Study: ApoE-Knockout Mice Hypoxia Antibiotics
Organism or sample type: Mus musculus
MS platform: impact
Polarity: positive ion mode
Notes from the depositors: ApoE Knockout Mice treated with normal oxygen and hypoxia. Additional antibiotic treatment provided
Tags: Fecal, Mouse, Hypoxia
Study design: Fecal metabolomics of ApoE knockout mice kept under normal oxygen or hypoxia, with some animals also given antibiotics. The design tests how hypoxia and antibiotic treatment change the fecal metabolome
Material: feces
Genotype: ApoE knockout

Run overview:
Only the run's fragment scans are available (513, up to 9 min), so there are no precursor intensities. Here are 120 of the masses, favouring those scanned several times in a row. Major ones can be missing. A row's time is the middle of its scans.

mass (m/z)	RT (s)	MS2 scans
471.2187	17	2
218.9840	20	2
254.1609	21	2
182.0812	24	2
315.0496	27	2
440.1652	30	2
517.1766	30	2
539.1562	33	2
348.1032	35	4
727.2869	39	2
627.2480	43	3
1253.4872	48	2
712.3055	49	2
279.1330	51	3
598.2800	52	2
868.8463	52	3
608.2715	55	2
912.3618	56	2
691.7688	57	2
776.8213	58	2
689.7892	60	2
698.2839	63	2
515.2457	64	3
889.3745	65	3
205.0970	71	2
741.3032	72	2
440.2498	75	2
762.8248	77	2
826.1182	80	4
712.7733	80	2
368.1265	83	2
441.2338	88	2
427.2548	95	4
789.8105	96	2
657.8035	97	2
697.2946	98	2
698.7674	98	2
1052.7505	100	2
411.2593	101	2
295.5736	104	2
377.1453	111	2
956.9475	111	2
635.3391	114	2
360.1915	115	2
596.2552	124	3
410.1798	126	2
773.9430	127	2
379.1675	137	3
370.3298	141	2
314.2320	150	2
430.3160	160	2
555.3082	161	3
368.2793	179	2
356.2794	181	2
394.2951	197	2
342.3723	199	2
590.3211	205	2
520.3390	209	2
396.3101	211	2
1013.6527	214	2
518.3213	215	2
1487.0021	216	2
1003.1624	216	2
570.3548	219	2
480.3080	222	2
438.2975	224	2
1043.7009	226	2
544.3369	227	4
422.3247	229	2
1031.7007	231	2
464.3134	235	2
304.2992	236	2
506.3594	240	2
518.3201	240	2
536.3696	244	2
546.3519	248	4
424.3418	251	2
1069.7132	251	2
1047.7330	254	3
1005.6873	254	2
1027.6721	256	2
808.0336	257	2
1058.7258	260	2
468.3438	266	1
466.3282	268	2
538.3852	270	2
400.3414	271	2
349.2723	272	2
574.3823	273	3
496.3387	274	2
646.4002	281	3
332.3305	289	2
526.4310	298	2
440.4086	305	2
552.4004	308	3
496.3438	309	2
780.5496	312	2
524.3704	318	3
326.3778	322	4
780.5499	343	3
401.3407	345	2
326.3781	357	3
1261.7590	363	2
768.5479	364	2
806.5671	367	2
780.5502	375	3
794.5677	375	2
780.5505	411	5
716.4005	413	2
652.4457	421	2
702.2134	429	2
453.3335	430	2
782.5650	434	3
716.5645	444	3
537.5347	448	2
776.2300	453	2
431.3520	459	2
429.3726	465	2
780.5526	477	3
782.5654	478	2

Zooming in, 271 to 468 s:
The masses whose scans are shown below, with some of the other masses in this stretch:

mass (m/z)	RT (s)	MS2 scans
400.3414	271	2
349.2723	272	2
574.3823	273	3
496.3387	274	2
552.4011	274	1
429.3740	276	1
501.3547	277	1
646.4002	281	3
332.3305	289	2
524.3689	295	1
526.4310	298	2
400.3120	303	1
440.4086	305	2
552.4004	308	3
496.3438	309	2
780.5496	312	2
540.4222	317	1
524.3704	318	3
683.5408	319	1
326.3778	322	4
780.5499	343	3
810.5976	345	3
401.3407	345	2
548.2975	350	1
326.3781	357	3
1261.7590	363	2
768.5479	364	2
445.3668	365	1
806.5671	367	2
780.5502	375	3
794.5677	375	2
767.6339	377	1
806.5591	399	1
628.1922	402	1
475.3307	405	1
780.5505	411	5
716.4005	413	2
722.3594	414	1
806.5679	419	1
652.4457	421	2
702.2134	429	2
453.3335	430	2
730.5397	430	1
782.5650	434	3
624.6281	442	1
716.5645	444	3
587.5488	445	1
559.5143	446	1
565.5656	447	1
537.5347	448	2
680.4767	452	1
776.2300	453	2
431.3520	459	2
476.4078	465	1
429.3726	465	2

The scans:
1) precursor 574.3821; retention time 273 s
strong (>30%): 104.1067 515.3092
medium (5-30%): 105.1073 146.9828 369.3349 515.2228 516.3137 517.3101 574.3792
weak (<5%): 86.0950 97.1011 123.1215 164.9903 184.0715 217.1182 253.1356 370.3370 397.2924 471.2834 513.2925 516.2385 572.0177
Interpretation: A weak lead: LPC 20:0, C28H58NO7P, [M+Na]+. This scan alone may not settle the call. (p = 0.55).
Annotated peaks: m/z 104.1067 C5H14NO+; m/z 369.3349 C23H45O3+; m/z 515.3092 C25H49NaO7P+; m/z 574.3792 C28H58NNaO7P+ (precursor)

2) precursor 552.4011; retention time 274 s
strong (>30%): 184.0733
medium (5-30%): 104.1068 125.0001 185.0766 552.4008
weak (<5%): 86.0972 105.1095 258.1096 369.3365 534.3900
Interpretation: Elutes with scan 1, and the two masses fit one molecule, C28H58NO7P, as [M+Na]+ there and [M+H]+ here. LPC 20:0, C28H58NO7P, [M+H]+; lysophosphatidylcholine by its class-specific fragments. The spectrum gives chain length, not branching or attachment site.
Annotated peaks: m/z 86.0972 C5H12N+; m/z 104.1068 C5H14NO+; m/z 125.0001 C2H6O4P+; m/z 184.0733 C5H15NO4P+; m/z 258.1096 C8H21NO6P+; m/z 369.3365 C23H45O3+; m/z 552.4008 C28H59NO7P+ (precursor)

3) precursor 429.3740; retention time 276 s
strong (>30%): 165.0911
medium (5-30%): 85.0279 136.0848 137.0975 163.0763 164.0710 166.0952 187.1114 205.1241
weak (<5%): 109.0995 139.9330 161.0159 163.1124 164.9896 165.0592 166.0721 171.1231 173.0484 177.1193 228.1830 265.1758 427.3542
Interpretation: The ion is C29H49O2+. This scan alone may not settle the call. (p = 0.96).
Annotated peaks: m/z 85.0279 C4H5O2+; m/z 165.0911 C10H13O2+; m/z 187.1114 C13H15O+

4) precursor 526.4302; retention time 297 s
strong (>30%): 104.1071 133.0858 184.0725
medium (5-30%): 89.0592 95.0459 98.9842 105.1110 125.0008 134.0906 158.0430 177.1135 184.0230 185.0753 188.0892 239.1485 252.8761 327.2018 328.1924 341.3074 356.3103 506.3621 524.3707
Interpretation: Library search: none. Formula: undetermined. By mass alone: 133.0858 C6H13O3+, 104.1071 C5H14NO+, 89.0592 C4H9O2+.

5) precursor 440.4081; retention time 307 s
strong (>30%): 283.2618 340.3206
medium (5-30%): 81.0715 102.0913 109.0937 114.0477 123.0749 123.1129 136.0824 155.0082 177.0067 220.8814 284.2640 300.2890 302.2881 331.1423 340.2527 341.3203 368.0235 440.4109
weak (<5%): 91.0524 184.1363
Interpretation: Best ion formula, uncertain: C27H54NO3+. This scan alone may not settle the call. (p = 0.88).
Annotated peaks: m/z 283.2618 C18H35O2+; m/z 300.2890 C18H38NO2+; m/z 340.3206 C21H42NO2+; m/z 341.3203 C25H41+; m/z 440.4109 C27H54NO3+ (precursor)

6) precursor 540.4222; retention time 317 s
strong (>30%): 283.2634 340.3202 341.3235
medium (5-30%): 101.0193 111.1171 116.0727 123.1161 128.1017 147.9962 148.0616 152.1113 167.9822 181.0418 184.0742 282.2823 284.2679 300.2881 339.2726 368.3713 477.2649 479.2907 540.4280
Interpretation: Best ion formula, uncertain: C31H58NO6+. This scan alone may not settle the call. (p = 0.75).
Annotated peaks: m/z 111.1171 C8H15+; m/z 123.1161 C9H15+; m/z 283.2634 C18H35O2+; m/z 300.2881 C18H38NO2+; m/z 340.3202 C21H42NO2+; m/z 540.4280 C31H58NO6+ (precursor)

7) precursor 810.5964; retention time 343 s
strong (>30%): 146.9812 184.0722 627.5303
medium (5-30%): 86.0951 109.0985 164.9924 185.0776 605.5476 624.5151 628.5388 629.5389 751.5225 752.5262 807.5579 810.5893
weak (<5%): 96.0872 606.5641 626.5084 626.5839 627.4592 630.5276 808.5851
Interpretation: Likely formula C46H84NO8P ([M+H]+, ion C46H85NO8P+). (p = 0.91). Likely class: Glycerophospholipids. This scan alone may not settle the call.
Annotated peaks: m/z 184.0722 C5H15NO4P+; m/z 605.5476 C39H73O4+; m/z 626.5084 C33H73NO7P+; m/z 628.5388 C41H72O4+•

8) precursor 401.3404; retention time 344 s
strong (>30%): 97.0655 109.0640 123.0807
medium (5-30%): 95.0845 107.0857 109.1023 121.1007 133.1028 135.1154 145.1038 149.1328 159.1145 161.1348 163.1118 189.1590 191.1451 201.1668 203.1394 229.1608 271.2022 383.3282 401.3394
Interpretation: The ion is C27H45O2+. This scan alone may not settle the call.

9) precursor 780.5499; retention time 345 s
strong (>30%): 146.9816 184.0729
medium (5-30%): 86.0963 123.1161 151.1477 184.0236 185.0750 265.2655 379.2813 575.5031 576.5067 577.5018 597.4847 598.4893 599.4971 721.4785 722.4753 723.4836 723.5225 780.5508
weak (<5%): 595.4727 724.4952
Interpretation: Best ion formula, uncertain: C42H80NNaO8P+. (p = 0.62). Likely class: Glycerophospholipids.
Annotated peaks: m/z 86.0963 C5H12N+; m/z 123.1161 C9H15+; m/z 146.9816 C2H5NaO4P+; m/z 151.1477 C11H19+; m/z 184.0236 C7H6NO5+; m/z 379.2813 C21H40NaO4+; m/z 595.4727 C39H63O4+; m/z 721.4785 C39H71NaO8P+; m/z 722.4753 C38H70NNaO8P+; m/z 723.4836 C38H71NNaO8P+•; m/z 780.5508 C42H80NNaO8P+ (precursor)

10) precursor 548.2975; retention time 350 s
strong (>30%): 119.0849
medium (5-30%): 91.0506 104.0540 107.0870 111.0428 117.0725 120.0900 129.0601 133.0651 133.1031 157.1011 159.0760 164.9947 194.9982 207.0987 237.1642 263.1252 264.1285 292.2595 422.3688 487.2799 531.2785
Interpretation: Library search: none. Formula: undetermined. By mass alone: 159.0760 C6H11N2O3+, 157.1011 C12H13+, 119.0849 C9H11+.

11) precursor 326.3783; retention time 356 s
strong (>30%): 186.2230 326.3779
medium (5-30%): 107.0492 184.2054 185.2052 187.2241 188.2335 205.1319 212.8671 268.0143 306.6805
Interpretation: The ion is C22H48N+. This scan alone may not settle the call.

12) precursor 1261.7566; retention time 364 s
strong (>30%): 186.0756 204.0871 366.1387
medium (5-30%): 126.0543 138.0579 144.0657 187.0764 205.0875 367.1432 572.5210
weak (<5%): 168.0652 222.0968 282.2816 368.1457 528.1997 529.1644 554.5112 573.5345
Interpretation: Best ion formula, uncertain: C60H113N2O25+. This ion alone may not settle the call. (p = 0.54).
Annotated peaks: m/z 126.0543 C6H8NO2+; m/z 144.0657 C6H10NO3+; m/z 186.0756 C8H12NO4+; m/z 204.0871 C8H14NO5+; m/z 366.1387 C14H24NO10+

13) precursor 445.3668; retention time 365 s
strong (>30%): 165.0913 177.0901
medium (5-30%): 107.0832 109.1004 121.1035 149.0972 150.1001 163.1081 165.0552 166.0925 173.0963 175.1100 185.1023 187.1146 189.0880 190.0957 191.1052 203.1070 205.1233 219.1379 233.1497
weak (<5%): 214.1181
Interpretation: The ion is C29H49O3+. This scan alone may not settle the call. (p = 0.93).
Annotated peaks: m/z 109.1004 C8H13+; m/z 165.0552 C9H9O3+; m/z 165.0913 C10H13O2+; m/z 173.0963 C12H13O+; m/z 177.0901 C11H13O2+; m/z 203.1070 C13H15O2+; m/z 219.1379 C14H19O2+

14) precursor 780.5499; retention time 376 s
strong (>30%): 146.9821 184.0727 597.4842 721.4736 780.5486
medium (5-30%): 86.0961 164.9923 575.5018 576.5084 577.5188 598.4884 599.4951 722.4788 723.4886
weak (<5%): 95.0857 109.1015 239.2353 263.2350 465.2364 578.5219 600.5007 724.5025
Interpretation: A weak lead: PC 34:2, C42H80NO8P, [M+Na]+. (p = 0.60).
Annotated peaks: m/z 86.0961 C5H12N+; m/z 146.9821 C2H5NaO4P+; m/z 164.9923 C2H7NaO5P+; m/z 721.4736 C39H71NaO8P+; m/z 780.5486 C42H80NNaO8P+ (precursor)

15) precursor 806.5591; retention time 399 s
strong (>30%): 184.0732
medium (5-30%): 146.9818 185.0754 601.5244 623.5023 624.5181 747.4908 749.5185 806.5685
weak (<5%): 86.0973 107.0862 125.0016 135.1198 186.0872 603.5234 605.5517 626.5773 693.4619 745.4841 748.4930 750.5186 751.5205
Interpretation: A weak lead: PC 38:7, C46H78NO8P, [M+H]+. The selected precursor is its M+2 isotope peak. (p = 0.63)

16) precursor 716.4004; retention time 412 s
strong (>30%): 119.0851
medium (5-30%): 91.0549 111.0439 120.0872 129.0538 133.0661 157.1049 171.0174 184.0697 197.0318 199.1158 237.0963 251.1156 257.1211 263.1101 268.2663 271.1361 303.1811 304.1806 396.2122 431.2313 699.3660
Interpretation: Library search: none. Formula: undetermined. By mass alone: 119.0851 C9H11+, 91.0549 C7H7+.

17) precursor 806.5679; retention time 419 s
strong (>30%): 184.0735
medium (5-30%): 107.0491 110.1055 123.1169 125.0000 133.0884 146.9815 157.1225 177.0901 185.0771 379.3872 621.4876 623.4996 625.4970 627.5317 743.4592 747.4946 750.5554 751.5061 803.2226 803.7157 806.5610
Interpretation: Likely formula C46H80NO8P ([M+H]+, ion C46H81NO8P+). (p = 0.91). Likely class: Glycerophospholipids.
Annotated peaks: m/z 107.0491 C7H7O+; m/z 123.1169 C9H15+; m/z 125.0000 C2H6O4P+; m/z 157.1225 C9H17O2+; m/z 177.0901 C11H13O2+; m/z 184.0735 C5H15NO4P+; m/z 623.4996 C34H72O7P+; m/z 627.5317 C41H71O4+; m/z 747.4946 C43H72O8P+; m/z 806.5610 C46H81NO8P+ (precursor)

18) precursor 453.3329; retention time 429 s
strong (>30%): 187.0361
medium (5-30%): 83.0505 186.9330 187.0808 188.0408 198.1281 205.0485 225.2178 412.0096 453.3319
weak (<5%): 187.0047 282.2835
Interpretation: Best ion formula, uncertain: C28H46NaO3+. This ion alone may not settle the call. (p = 0.50).
Annotated peaks: m/z 187.0361 C9H8NaO3+; m/z 453.3319 C28H46NaO3+ (precursor)

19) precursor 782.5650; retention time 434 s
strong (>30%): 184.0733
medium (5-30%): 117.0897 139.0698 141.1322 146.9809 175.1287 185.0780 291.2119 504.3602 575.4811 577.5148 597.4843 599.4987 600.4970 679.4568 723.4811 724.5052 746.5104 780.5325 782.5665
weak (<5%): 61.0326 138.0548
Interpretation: Best ion formula, uncertain: C44H81NO8P+. (p = 0.70). Likely class: Glycerophospholipids.
Annotated peaks: m/z 138.0548 C7H8NO2+; m/z 184.0733 C5H15NO4P+; m/z 291.2119 C22H27+; m/z 504.3602 C30H51NO3P+; m/z 575.4811 C33H68O5P+; m/z 600.4970 C38H66NO4+; m/z 782.5665 C44H81NO8P+ (precursor)

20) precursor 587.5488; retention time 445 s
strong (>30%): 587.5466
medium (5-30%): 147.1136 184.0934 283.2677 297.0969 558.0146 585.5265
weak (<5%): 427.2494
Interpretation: The ion is C36H72N2NaO2+. This ion alone may not settle the call.

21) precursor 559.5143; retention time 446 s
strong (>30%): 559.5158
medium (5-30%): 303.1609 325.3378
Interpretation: Best ion formula, uncertain: C34H68N2NaO2+. This ion alone may not settle the call.

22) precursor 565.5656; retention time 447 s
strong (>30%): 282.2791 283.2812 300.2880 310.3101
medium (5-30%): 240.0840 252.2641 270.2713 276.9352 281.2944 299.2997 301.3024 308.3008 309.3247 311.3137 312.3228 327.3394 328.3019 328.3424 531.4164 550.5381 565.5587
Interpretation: Likely N-[2-(hexadecanoylamino)ethyl]octadecanamide, CCCCCCCCCCCCCCCCCC(=O)NCCNC(=O)CCCCCCCCCCCCCCC or a close isomer (C36H72N2O2, [M+H]+). (p = 0.74). Likely class: Fatty Acyls. This scan alone may not settle the call.
Annotated peaks: m/z 281.2944 C18H37N2+; m/z 282.2791 C18H36NO+; m/z 300.2880 C18H38NO2+; m/z 309.3247 C20H41N2+; m/z 310.3101 C20H40NO+

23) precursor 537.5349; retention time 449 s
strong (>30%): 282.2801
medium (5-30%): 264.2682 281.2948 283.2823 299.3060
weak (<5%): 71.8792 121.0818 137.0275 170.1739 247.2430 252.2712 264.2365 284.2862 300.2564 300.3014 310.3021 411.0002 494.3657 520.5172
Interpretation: Tentatively N-[2-(hexadecanoylamino)ethyl]hexadecanamide, CCCCCCCCCCCCCCCC(=O)NCCNC(=O)CCCCCCCCCCCCCCC or a related isomer (C34H68N2O2, [M+H]+). (p = 0.66). Likely class: Fatty Acyls.
Annotated peaks: m/z 264.2682 C18H34N+; m/z 281.2948 C18H37N2+; m/z 282.2801 C18H36NO+; m/z 299.3060 C18H39N2O+

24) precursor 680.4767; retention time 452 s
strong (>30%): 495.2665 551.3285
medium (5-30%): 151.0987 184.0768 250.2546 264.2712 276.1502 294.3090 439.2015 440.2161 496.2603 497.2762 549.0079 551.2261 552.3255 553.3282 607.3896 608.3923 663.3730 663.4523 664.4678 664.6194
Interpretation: Best ion formula, uncertain: C42H67NO4P+. (p = 0.86). Likely class: Organic phosphoric acids and derivatives.
Annotated peaks: m/z 439.2015 C26H32O4P+; m/z 495.2665 C30H40O4P+; m/z 496.2603 C29H39NO4P+; m/z 551.3285 C34H48O4P+; m/z 552.3255 C33H47NO4P+; m/z 607.3896 C38H56O4P+; m/z 663.4523 C42H64O4P+

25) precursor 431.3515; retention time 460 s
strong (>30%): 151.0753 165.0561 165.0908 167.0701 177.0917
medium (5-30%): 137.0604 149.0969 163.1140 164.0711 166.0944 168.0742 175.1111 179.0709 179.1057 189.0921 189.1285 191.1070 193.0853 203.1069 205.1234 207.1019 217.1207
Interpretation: Best ion formula, uncertain: C28H47O3+. (p = 0.72).
Chance of each structure for C28H46O3 [M+H]+: CC1=C(C)C2=C(CCC(C)(CCCC(C)CCCC(C)CCCC(C)C)O2)C(=O)C1=O, p=0.11; CC(=CCC1=C(O)C(C)=C(C)C(=O)C1=O)CCCC(C)CCCC(C)CCCC(C)C, p=0.06; Cc1c(O)cc2c(c1C)OC(C)(CCCC(C)CCCC(C)CCCC(C)C)CC2=O, p=0.05; Cc1c(O)cc2c(c1C=O)OC(C)(CCCC(C)CCCC(C)CCCC(C)C)CC2, p=0.03; none of these, p=0.75
Annotated peaks: m/z 137.0604 C8H9O2+; m/z 149.0969 C10H13O+; m/z 151.0753 C9H11O2+; m/z 165.0908 C10H13O2+; m/z 167.0701 C9H11O3+; m/z 175.1111 C12H15O+; m/z 177.0917 C11H13O2+; m/z 179.0709 C10H11O3+; m/z 179.1057 C11H15O2+; m/z 191.1070 C12H15O2+; m/z 193.0853 C11H13O3+; m/z 203.1069 C13H15O2+; m/z 207.1019 C12H15O3+

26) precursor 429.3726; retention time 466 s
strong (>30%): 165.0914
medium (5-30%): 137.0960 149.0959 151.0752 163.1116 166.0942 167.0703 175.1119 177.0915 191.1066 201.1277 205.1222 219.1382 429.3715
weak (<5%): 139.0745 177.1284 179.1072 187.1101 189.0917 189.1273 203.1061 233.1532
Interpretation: Best ion formula, uncertain: C29H49O2+. (p = 0.58).
Annotated peaks: m/z 137.0960 C9H13O+; m/z 139.0745 C8H11O2+; m/z 149.0959 C10H13O+; m/z 151.0752 C9H11O2+; m/z 163.1116 C11H15O+; m/z 165.0914 C10H13O2+; m/z 175.1119 C12H15O+; m/z 177.0915 C11H13O2+; m/z 189.0917 C12H13O2+; m/z 191.1066 C12H15O2+; m/z 201.1277 C14H17O+; m/z 203.1061 C13H15O2+; m/z 205.1222 C13H17O2+; m/z 219.1382 C14H19O2+; m/z 233.1532 C15H21O2+; m/z 429.3715 C29H49O2+ (precursor)

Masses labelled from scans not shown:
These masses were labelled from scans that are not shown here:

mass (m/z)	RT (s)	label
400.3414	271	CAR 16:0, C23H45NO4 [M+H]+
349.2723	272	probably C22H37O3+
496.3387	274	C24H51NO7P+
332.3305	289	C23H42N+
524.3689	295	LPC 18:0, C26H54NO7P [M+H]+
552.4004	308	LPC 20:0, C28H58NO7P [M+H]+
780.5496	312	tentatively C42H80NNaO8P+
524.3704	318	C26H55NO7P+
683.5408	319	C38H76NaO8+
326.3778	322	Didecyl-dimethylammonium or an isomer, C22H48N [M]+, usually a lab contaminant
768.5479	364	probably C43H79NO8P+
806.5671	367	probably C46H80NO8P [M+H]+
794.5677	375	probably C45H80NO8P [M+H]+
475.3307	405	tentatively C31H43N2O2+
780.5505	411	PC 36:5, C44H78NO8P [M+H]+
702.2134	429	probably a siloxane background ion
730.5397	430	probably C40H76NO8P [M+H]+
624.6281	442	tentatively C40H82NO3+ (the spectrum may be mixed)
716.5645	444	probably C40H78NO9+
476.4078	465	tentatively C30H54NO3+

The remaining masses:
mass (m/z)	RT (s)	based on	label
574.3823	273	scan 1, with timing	probably [M+Na]+ of the molecule that gives 552.4011 (LPC 20:0)
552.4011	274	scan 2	LPC 20:0, C28H58NO7P [M+H]+
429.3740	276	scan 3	probably C29H49O2+
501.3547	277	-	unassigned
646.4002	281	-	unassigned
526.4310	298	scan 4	unassigned
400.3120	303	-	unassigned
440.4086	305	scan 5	tentatively C27H54NO3+
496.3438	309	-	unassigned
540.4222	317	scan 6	tentatively C31H58NO6+
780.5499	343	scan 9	tentatively C42H80NNaO8P+
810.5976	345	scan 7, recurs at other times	probably C46H84NO8P [M+H]+ (perhaps background, or a peak's tail)
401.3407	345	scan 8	probably C27H45O2+
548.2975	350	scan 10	unassigned
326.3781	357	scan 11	probably C22H48N+
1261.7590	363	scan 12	tentatively C60H113N2O25+
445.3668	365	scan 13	probably C29H49O3+
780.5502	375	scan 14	tentatively PC 34:2, C42H80NO8P [M+Na]+
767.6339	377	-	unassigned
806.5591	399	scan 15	perhaps an isotope peak of C46H79NO8P+
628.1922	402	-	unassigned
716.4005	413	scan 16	unassigned
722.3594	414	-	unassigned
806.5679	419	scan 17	probably C46H80NO8P [M+H]+
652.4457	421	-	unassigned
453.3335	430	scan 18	tentatively C28H46NaO3+
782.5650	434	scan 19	tentatively C44H81NO8P+
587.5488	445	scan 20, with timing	probably [M+Na]+ of the molecule that gives 565.5656 (likely N-[2-(hexadecanoylamino)ethyl]octadecanamide or an isomer), usually a lab contaminant
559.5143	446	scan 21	tentatively C34H68N2NaO2+
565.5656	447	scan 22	likely N-[2-(hexadecanoylamino)ethyl]octadecanamide or an isomer, C36H72N2O2 [M+H]+, usually a lab contaminant
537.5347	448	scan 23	tentatively N-[2-(hexadecanoylamino)ethyl]hexadecanamide or an isomer, C34H68N2O2 [M+H]+, usually a lab contaminant
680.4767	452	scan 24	tentatively C42H67NO4P+
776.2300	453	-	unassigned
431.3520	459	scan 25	tentatively C28H47O3+
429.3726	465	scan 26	tentatively C29H49O2+

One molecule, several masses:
- At 274 s, 2 masses probably come from one molecule, LPC 20:0 (C28H58NO7P): 552.4011 [M+H]+ and 574.3823 [M+Na]+.
- At 447 s, 2 masses probably come from one molecule, likely N-[2-(hexadecanoylamino)ethyl]octadecanamide or an isomer (C36H72N2O2), usually a lab contaminant: 565.5656 [M+H]+ and 587.5488 [M+Na]+.